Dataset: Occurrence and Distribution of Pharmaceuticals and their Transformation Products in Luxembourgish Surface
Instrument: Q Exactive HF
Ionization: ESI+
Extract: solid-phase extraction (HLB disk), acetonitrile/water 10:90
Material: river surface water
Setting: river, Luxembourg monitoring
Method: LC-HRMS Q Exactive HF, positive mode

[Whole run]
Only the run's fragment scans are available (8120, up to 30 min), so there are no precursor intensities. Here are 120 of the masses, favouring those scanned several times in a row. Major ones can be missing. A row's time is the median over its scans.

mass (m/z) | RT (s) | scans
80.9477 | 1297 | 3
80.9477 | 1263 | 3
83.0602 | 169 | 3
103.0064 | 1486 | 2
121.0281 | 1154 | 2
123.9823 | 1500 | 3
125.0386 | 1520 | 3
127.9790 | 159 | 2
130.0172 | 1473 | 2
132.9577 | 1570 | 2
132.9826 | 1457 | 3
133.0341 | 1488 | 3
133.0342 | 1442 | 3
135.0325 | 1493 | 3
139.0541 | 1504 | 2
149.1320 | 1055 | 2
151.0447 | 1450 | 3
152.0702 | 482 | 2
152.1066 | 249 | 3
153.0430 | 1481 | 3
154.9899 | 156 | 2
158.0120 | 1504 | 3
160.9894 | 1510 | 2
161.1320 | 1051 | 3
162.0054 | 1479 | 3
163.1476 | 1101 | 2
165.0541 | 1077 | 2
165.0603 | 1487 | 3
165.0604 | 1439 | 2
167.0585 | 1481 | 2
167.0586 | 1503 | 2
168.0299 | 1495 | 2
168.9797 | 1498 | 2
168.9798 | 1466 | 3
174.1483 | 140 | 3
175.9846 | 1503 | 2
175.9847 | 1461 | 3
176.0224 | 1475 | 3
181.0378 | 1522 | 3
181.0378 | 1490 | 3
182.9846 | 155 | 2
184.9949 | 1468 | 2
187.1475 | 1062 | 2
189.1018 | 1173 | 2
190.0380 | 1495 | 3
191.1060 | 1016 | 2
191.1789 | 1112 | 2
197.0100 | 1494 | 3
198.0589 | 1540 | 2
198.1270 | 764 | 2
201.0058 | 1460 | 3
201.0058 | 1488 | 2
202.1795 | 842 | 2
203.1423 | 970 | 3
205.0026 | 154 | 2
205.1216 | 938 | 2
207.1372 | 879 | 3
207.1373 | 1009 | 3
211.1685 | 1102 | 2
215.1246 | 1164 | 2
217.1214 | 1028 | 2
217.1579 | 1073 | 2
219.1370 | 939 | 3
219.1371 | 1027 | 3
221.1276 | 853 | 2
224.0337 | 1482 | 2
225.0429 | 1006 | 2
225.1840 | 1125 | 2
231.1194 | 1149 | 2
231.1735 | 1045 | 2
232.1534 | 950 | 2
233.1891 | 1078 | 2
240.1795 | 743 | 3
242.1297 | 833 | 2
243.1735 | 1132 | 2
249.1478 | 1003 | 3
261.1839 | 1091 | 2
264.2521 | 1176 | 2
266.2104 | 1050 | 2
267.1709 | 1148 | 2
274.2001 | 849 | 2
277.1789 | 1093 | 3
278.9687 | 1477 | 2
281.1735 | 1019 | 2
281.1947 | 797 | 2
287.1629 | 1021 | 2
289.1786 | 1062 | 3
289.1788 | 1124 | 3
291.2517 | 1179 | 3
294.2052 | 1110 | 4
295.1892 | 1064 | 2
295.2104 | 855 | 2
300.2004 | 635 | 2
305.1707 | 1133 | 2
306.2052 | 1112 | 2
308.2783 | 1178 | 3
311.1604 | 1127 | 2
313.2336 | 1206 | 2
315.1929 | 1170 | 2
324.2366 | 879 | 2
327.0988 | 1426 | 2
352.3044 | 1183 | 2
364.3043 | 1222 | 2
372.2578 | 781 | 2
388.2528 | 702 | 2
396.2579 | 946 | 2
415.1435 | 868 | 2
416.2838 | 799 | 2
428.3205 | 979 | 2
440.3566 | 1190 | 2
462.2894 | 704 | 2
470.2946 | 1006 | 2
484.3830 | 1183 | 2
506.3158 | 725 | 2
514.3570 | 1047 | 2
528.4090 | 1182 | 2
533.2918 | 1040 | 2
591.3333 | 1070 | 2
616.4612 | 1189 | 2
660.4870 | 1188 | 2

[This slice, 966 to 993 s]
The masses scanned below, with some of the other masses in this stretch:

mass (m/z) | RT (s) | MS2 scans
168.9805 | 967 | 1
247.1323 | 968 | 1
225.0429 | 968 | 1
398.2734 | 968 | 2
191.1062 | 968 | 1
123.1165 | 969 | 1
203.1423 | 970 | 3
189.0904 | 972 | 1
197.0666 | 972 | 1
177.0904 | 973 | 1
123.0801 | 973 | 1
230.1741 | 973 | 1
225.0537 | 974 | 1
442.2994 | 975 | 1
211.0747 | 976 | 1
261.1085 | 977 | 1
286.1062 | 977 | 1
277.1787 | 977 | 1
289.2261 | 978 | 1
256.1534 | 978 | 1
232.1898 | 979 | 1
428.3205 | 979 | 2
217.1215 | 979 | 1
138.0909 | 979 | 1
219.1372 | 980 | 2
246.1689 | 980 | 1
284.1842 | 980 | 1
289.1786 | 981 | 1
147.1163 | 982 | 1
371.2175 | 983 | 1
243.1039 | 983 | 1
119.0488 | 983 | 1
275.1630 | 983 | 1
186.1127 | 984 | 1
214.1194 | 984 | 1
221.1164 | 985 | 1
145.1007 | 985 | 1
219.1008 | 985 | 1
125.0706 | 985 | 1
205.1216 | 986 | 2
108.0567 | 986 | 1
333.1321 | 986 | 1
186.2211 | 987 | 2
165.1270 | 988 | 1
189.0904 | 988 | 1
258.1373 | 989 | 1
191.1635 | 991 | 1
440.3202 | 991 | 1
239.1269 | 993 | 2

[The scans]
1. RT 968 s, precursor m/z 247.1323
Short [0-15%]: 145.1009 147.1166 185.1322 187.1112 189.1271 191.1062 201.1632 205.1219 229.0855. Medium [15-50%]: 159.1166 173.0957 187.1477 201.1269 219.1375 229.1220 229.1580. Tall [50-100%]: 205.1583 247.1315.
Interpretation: Ion formula C15H19O3+; adduct and structure open.
Fragment ions: 145.1009 C11H13+; 147.1166 C11H15+; 159.1166 C12H15+ (loss of C3H4O3); 173.0957 C12H13O+ (loss of C3H6O2); 185.1322 C14H17+ (loss of CH2O3); 187.1112 C13H15O+ (loss of C2H4O2); 189.1271 C13H17O+ (loss of C2H2O2); 191.1062 C12H15O2+ (loss of C3H4O); 201.1269 C14H17O+ (loss of CH2O2); 205.1219 C13H17O2+ (loss of C2H2O); 219.1375 C14H19O2+ (loss of CO); 229.1220 C15H17O2+ (loss of H2O); 247.1315 precursor

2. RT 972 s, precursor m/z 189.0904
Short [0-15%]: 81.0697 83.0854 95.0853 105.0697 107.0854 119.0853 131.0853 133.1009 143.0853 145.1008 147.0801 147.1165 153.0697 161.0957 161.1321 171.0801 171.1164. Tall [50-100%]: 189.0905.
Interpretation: Ion formula C12H13O2+; adduct and structure open.
Fragment ions: 81.0697 C6H9+; 105.0697 C8H9+ (loss of C4H4O2); 107.0854 C8H11+ (loss of C4H2O2); 119.0853 C9H11+ (loss of C3H2O2); 131.0853 C10H11+ (loss of C2H2O2); 133.1009 C10H13+ (loss of C2O2); 143.0853 C11H11+ (loss of CH2O2); 145.1008 C11H13+ (loss of CO2); 147.0801 C10H11O+ (loss of C2H2O); 153.0697 C12H9+ (loss of 2 H2O); 161.0957 C11H13O+ (loss of CO); 171.0801 C12H11O+ (loss of H2O); 189.0905 precursor

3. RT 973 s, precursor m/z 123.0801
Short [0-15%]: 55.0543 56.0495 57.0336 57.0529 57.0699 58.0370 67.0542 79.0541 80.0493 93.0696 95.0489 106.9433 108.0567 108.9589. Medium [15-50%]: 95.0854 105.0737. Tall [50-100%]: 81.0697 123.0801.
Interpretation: Likely formula C8H10O ([M+H]+, ion C8H11O+).
Fragment ions: 57.0699 C4H9+ (loss of C4H2O); 67.0542 C5H7+ (loss of C3H4O); 79.0541 C6H7+ (loss of C2H4O); 81.0697 C6H9+ (loss of C2H2O); 95.0489 C6H7O+ (loss of C2H4); 95.0854 C7H11+ (loss of CO); 123.0801 precursor
Chance of each structure for C8H10O [M+H]+: 0.06 3,4-Xylenol, Cc1ccc(O)cc1C; 0.04 2-Methylbenzyl alcohol, Cc1ccccc1CO; 0.04 2,4-dimethylphenol, Cc1ccc(O)c(C)c1; 0.04 4-Ethylphenol, CCc1ccc(O)cc1; 0.04 2,6-Xylenol, Cc1cccc(C)c1O; 0.78 none of these

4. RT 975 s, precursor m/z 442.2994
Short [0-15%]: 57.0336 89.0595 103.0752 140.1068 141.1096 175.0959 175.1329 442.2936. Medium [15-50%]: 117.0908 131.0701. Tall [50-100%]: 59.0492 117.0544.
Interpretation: Likely formula C20H40O9 ([M+NH4]+, ion C20H44NO9+).
Fragment ions: 59.0492 C3H7O+; 103.0752 C5H11O2+; 117.0544 C5H9O3+; 117.0908 C6H13O2+; 131.0701 C6H11O3+

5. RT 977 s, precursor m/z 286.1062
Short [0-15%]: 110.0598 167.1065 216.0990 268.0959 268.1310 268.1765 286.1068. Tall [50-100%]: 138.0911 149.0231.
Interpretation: Likely formula C16H15NO4 ([M+H]+, ion C16H16NO4+).
Fragment ions: 110.0598 C6H8NO+; 138.0911 C8H12NO+; 149.0231 C8H5O3+; 268.0959 C16H14NO3+ (loss of H2O); 286.1068 precursor

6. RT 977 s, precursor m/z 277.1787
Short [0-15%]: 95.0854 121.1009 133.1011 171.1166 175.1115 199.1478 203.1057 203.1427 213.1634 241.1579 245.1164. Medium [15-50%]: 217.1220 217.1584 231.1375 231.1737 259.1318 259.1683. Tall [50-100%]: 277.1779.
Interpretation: Ion formula C17H25O3+; adduct and structure open.
Fragment ions: 95.0854 C7H11+; 121.1009 C9H13+; 133.1011 C10H13+; 171.1166 C13H15+; 175.1115 C12H15O+; 199.1478 C15H19+ (loss of C2H6O3); 203.1057 C13H15O2+ (loss of C4H10O); 203.1427 C14H19O+ (loss of C3H6O2); 213.1634 C16H21+ (loss of CH2O2 + H2O); 217.1220 C14H17O2+ (loss of C3H8O); 217.1584 C15H21O+ (loss of C2H4O2); 231.1375 C15H19O2+ (loss of C2H6O); 231.1737 C16H23O+ (loss of CH2O2); 241.1579 C17H21O+ (loss of 2 H2O); 259.1683 C17H23O2+ (loss of H2O); 277.1779 precursor

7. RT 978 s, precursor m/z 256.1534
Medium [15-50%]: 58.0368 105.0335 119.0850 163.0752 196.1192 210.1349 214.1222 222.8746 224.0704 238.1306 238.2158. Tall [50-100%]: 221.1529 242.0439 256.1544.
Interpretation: Tentative composition C13H22NO4+. This spectrum alone may not be enough to confirm it.

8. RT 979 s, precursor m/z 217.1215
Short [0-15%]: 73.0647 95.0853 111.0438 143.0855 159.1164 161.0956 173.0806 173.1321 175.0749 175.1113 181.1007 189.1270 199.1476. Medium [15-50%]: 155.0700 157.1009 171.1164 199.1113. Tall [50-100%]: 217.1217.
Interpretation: Ion formula C14H17O2+; adduct and structure open.
Fragment ions: 73.0647 C4H9O+; 95.0853 C7H11+; 111.0438 C6H7O2+; 143.0855 C11H11+ (loss of C3H6O2); 157.1009 C12H13+ (loss of C2H4O2); 159.1164 C12H15+ (loss of C2H2O2); 161.0956 C11H13O+ (loss of C3H4O); 171.1164 C13H15+ (loss of CH2O2); 173.1321 C13H17+ (loss of CO2); 175.0749 C11H11O2+ (loss of C3H6); 175.1113 C12H15O+ (loss of C2H2O); 181.1007 C14H13+ (loss of 2 H2O); 189.1270 C13H17O+ (loss of CO); 199.1113 C14H15O+ (loss of H2O); 217.1217 precursor

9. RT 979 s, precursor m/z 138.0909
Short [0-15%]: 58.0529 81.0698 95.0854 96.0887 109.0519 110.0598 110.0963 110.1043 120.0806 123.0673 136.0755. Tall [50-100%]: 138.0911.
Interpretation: Ion formula C8H12NO+; adduct and structure open.
Fragment ions: 81.0698 C6H9+ (loss of C2H3NO); 95.0854 C7H11+ (loss of HNCO); 109.0519 C6H7NO+•; 110.0598 C6H8NO+ (loss of C2H4); 110.0963 C7H12N+ (loss of CO); 120.0806 C8H10N+ (loss of H2O); 138.0911 precursor

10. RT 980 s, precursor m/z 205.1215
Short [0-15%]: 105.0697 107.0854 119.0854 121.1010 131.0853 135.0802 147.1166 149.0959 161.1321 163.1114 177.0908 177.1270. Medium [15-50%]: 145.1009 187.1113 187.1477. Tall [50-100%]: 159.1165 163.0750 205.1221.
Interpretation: Ion formula C13H17O2+; adduct and structure open.
Fragment ions: 105.0697 C8H9+; 107.0854 C8H11+ (loss of C5H6O2); 119.0854 C9H11+ (loss of C4H6O2); 121.1010 C9H13+ (loss of C4H4O2); 131.0853 C10H11+ (loss of C3H6O2); 135.0802 C9H11O+ (loss of C4H6O); 145.1009 C11H13+ (loss of C2H4O2); 147.1166 C11H15+ (loss of C2H2O2); 149.0959 C10H13O+ (loss of C3H4O); 159.1165 C12H15+ (loss of CH2O2); 161.1321 C12H17+ (loss of CO2); 163.0750 C10H11O2+ (loss of C3H6); 163.1114 C11H15O+ (loss of C2H2O); 177.0908 C11H13O2+ (loss of C2H4); 177.1270 C12H17O+ (loss of CO); 187.1113 C13H15O+ (loss of H2O); 205.1221 precursor

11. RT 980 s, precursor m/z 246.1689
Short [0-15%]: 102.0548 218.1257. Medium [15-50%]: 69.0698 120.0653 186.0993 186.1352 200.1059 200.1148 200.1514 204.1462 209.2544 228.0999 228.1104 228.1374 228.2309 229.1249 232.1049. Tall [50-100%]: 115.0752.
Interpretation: Tentative composition C12H24NO4+.

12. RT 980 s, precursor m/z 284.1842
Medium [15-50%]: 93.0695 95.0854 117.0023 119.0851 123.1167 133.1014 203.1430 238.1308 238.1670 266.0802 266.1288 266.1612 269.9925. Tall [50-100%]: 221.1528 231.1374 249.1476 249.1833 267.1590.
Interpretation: Ion formula C15H26NO4+; adduct and structure open.
Fragment ions: 93.0695 C7H9+; 95.0854 C7H11+; 119.0851 C9H11+; 123.1167 C9H15+; 133.1014 C10H13+; 203.1430 C14H19O+; 221.1528 C14H21O2+ (loss of CH5NO2); 231.1374 C15H19O2+ (loss of 2 H2O + NH3); 249.1476 C15H21O3+ (loss of H2O + NH3); 267.1590 C15H23O4+ (loss of NH3)

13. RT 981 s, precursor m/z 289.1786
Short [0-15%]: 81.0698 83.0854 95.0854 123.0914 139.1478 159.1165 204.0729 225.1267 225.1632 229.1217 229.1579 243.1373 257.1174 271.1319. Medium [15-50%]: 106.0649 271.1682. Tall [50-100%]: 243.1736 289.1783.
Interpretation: Ion formula C18H25O3+; adduct and structure open.
Fragment ions: 81.0698 C6H9+; 83.0854 C6H11+; 95.0854 C7H11+; 139.1478 C10H19+; 159.1165 C12H15+; 225.1267 C16H17O+; 225.1632 C17H21+ (loss of CH2O2 + H2O); 229.1217 C15H17O2+ (loss of C3H8O); 229.1579 C16H21O+ (loss of C2H4O2); 243.1373 C16H19O2+ (loss of C2H6O); 243.1736 C17H23O+ (loss of CH2O2); 271.1682 C18H23O2+ (loss of H2O); 289.1783 precursor

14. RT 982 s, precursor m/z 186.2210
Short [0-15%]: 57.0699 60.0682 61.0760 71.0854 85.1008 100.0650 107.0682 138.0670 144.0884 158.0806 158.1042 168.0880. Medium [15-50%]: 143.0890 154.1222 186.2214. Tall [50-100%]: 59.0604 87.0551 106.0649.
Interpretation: Tentative composition C12H28N+. Much of the strong signal is not assigned to this ion.

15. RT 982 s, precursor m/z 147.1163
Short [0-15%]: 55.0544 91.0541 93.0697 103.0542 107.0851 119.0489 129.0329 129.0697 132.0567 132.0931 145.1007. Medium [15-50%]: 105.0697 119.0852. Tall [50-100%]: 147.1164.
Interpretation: Ion formula C11H15+; adduct and structure open.
Fragment ions: 91.0541 C7H7+ (loss of C4H8); 105.0697 C8H9+ (loss of C3H6); 119.0852 C9H11+ (loss of C2H4); 147.1164 precursor

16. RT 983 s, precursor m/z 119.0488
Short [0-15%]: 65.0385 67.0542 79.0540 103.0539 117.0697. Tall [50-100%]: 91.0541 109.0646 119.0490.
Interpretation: Ion formula C8H7O+; adduct and structure open.
Fragment ions: 65.0385 C5H5+ (loss of C3H2O); 91.0541 C7H7+ (loss of CO); 119.0490 precursor

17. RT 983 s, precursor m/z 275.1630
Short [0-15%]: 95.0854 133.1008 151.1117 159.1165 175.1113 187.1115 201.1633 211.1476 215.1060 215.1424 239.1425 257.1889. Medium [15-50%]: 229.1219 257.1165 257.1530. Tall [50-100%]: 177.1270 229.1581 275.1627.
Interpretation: Ion formula C17H23O3+; adduct and structure open.
Fragment ions: 95.0854 C7H11+; 133.1008 C10H13+; 151.1117 C10H15O+; 159.1165 C12H15+; 175.1113 C12H15O+; 177.1270 C12H17O+ (loss of C5H6O2); 187.1115 C13H15O+ (loss of C4H8O2); 201.1633 C15H21+ (loss of C2H2O3); 211.1476 C16H19+ (loss of CH2O2 + H2O); 215.1060 C14H15O2+ (loss of C3H8O); 215.1424 C15H19O+ (loss of C2H4O2); 229.1219 C15H17O2+ (loss of C2H6O); 229.1581 C16H21O+ (loss of CH2O2); 239.1425 C17H19O+ (loss of 2 H2O); 257.1530 C17H21O2+ (loss of H2O); 275.1627 precursor

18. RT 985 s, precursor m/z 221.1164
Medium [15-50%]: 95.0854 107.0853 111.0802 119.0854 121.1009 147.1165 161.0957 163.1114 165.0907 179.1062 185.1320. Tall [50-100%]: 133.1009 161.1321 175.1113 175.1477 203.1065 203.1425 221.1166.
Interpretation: Likely formula C13H16O3 ([M+H]+, ion C13H17O3+).
Fragment ions: 95.0854 C7H11+; 107.0853 C8H11+; 111.0802 C7H11O+; 119.0854 C9H11+; 121.1009 C9H13+; 133.1009 C10H13+ (loss of C3H4O3); 147.1165 C11H15+ (loss of C2H2O3); 161.0957 C11H13O+ (loss of C2H4O2); 163.1114 C11H15O+ (loss of C2H2O2); 165.0907 C10H13O2+ (loss of C3H4O); 175.1113 C12H15O+ (loss of CH2O2); 179.1062 C11H15O2+ (loss of C2H2O); 203.1065 C13H15O2+ (loss of H2O); 221.1166 precursor

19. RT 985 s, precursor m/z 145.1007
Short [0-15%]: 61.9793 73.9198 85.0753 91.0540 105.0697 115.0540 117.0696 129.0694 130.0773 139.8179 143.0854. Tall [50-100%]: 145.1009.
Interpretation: Ion formula C11H13+; adduct and structure open.
Fragment ions: 91.0540 C7H7+ (loss of C4H6); 105.0697 C8H9+ (loss of C3H4); 115.0540 C9H7+ (loss of C2H6); 117.0696 C9H9+ (loss of C2H4); 129.0694 C10H9+ (loss of CH4); 130.0773 C10H10+•; 145.1009 precursor

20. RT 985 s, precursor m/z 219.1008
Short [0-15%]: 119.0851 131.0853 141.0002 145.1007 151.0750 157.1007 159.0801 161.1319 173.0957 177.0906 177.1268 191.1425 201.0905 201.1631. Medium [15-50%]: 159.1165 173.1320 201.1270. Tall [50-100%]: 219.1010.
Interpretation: Ion formula C13H15O3+; adduct and structure open.
Fragment ions: 119.0851 C9H11+; 131.0853 C10H11+ (loss of C3H4O3); 145.1007 C11H13+ (loss of C2H2O3); 151.0750 C9H11O2+ (loss of C4H4O); 157.1007 C12H13+ (loss of CH2O3); 159.0801 C11H11O+ (loss of C2H4O2); 173.0957 C12H13O+ (loss of CH2O2); 177.0906 C11H13O2+ (loss of C2H2O); 201.0905 C13H13O2+ (loss of H2O); 219.1010 precursor

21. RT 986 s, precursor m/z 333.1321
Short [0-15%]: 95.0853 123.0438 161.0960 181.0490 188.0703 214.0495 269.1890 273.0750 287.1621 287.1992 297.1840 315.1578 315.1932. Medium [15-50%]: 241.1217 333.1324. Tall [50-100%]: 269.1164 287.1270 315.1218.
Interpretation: Likely formula C18H20O6 ([M+H]+, ion C18H21O6+).
Fragment ions: 95.0853 C7H11+; 123.0438 C7H7O2+; 161.0960 C11H13O+; 181.0490 C9H9O4+; 241.1217 C16H17O2+ (loss of C2H4O4); 269.1164 C17H17O3+ (loss of CH2O2 + H2O); 273.0750 C15H13O5+ (loss of C3H8O); 287.1270 C17H19O4+ (loss of CH2O2); 315.1218 C18H19O5+ (loss of H2O); 333.1324 precursor
Chance of each structure for C18H20O6 [M+H]+: 0.23 CC1(C)Oc2cc(CC(=O)O)cc(O)c2C2C=C(C(=O)O)CCC21; 0.77 none of these

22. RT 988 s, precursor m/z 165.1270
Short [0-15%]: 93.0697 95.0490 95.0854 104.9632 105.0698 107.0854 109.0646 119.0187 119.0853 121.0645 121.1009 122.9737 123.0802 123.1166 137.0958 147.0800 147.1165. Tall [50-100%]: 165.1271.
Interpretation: Ion formula C11H17O+; adduct and structure open.
Fragment ions: 93.0697 C7H9+ (loss of C4H8O); 95.0490 C6H7O+ (loss of C5H10); 95.0854 C7H11+ (loss of C4H6O); 105.0698 C8H9+ (loss of C3H8O); 107.0854 C8H11+ (loss of C3H6O); 109.0646 C7H9O+ (loss of C4H8); 119.0853 C9H11+ (loss of C2H6O); 121.0645 C8H9O+ (loss of C3H8); 121.1009 C9H13+ (loss of C2H4O); 123.0802 C8H11O+ (loss of C3H6); 123.1166 C9H15+ (loss of C2H2O); 137.0958 C9H13O+ (loss of C2H4); 147.1165 C11H15+ (loss of H2O); 165.1271 precursor
Chance of each structure for C11H16O [M+H]+: 0.05 1,5,6,7-tetramethylbicyclo[3.2.0]hept-6-en-3-one, CC1=C(C)C2(C)CC(=O)CC12C; 0.05 tricyclo[6.3.0.01,5]undecan-6-one, O=C1CC2CCCC23CCCC13; 0.90 none of these

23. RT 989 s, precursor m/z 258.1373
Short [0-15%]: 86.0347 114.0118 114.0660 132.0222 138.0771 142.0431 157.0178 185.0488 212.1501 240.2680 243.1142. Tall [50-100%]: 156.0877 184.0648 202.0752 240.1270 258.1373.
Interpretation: [M+H]+ of Terbutrynesulfoxide (C10H19N5OS); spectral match. CCNc1nc(NC(C)(C)C)nc(S(C)=O)n1.
Fragment ions: 114.0660 C4H8N3O+; 132.0222 C3H6N3OS+; 138.0771 C5H8N5+; 142.0431 C5H8N3S+; 156.0877 C5H10N5O+; 157.0178 C4H5N4OS+; 184.0648 C6H10N5S+ (loss of C4H10O); 185.0488 C6H9N4OS+ (piece *c1nc(NCC)nc(S(C)=O)n1); 202.0752 C6H12N5OS+ (piece *Nc1nc(NCC)nc(S(C)=O)n1); 212.1501 C9H18N5O+ (loss of CH2S); 240.1270 C10H18N5S+ (loss of H2O); 258.1373 precursor

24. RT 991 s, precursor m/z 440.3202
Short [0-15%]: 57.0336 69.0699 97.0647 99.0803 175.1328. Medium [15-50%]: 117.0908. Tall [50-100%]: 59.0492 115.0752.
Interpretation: Likely formula C21H42O8 ([M+NH4]+, ion C21H46NO8+).
Fragment ions: 57.0336 C3H5O+; 59.0492 C3H7O+; 97.0647 C6H9O+; 115.0752 C6H11O2+; 117.0908 C6H13O2+; 175.1328 C9H19O3+
Chance of each structure for C21H42O8 [M+NH4]+: 0.10 CC(O)COC(C)COC(C)COC(C)COC(C)COC(C)COCC1CO1 (in silico); 0.03 CC(=O)COC(C)COC(C)COC(C)COC(C)COC(C)COC(C)CO (in silico); 0.87 none of these

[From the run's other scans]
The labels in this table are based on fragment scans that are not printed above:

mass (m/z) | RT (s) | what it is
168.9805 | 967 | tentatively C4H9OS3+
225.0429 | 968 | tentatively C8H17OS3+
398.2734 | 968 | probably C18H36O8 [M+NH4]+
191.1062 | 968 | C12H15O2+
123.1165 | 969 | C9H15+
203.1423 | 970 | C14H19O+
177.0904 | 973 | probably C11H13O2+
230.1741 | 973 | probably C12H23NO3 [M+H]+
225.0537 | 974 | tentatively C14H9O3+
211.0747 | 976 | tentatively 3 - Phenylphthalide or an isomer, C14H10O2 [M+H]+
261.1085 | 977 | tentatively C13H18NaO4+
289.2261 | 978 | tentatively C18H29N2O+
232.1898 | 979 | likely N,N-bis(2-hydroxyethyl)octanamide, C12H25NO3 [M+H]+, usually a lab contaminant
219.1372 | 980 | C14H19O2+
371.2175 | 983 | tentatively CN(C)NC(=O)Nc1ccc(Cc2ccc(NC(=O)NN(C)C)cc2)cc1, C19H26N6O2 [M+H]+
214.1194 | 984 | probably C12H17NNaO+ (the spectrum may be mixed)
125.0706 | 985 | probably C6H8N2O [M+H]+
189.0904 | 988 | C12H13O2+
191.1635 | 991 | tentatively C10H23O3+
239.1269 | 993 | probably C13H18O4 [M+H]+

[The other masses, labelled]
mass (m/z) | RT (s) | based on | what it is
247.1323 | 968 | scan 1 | C15H19O3+
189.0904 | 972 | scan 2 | C12H13O2+
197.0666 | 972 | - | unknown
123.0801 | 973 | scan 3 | probably C8H10O [M+H]+
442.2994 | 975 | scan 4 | probably C20H40O9 [M+NH4]+
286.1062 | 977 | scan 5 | probably C16H15NO4 [M+H]+
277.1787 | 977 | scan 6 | C17H25O3+
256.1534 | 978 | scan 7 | tentatively C13H22NO4+
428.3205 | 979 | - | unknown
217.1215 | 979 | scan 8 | C14H17O2+
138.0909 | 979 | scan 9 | C8H12NO+
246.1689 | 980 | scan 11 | tentatively C12H24NO4+
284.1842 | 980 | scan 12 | C15H26NO4+
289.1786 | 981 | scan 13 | C18H25O3+
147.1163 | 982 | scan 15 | C11H15+
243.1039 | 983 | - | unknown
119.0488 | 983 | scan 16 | C8H7O+
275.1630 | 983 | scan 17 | C17H23O3+
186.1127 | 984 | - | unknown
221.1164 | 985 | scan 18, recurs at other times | probably C13H16O3 [M+H]+ (perhaps background, or a peak's tail)
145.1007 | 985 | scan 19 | C11H13+
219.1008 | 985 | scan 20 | C13H15O3+
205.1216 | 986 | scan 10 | C13H17O2+
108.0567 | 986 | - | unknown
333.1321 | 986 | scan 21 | probably C18H20O6 [M+H]+
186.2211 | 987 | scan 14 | tentatively C12H28N+ (the spectrum may be mixed)
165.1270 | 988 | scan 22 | C11H17O+
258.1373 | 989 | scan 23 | putatively Terbutrynesulfoxide, C10H19N5OS [M+H]+
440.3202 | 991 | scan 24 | probably C21H42O8 [M+NH4]+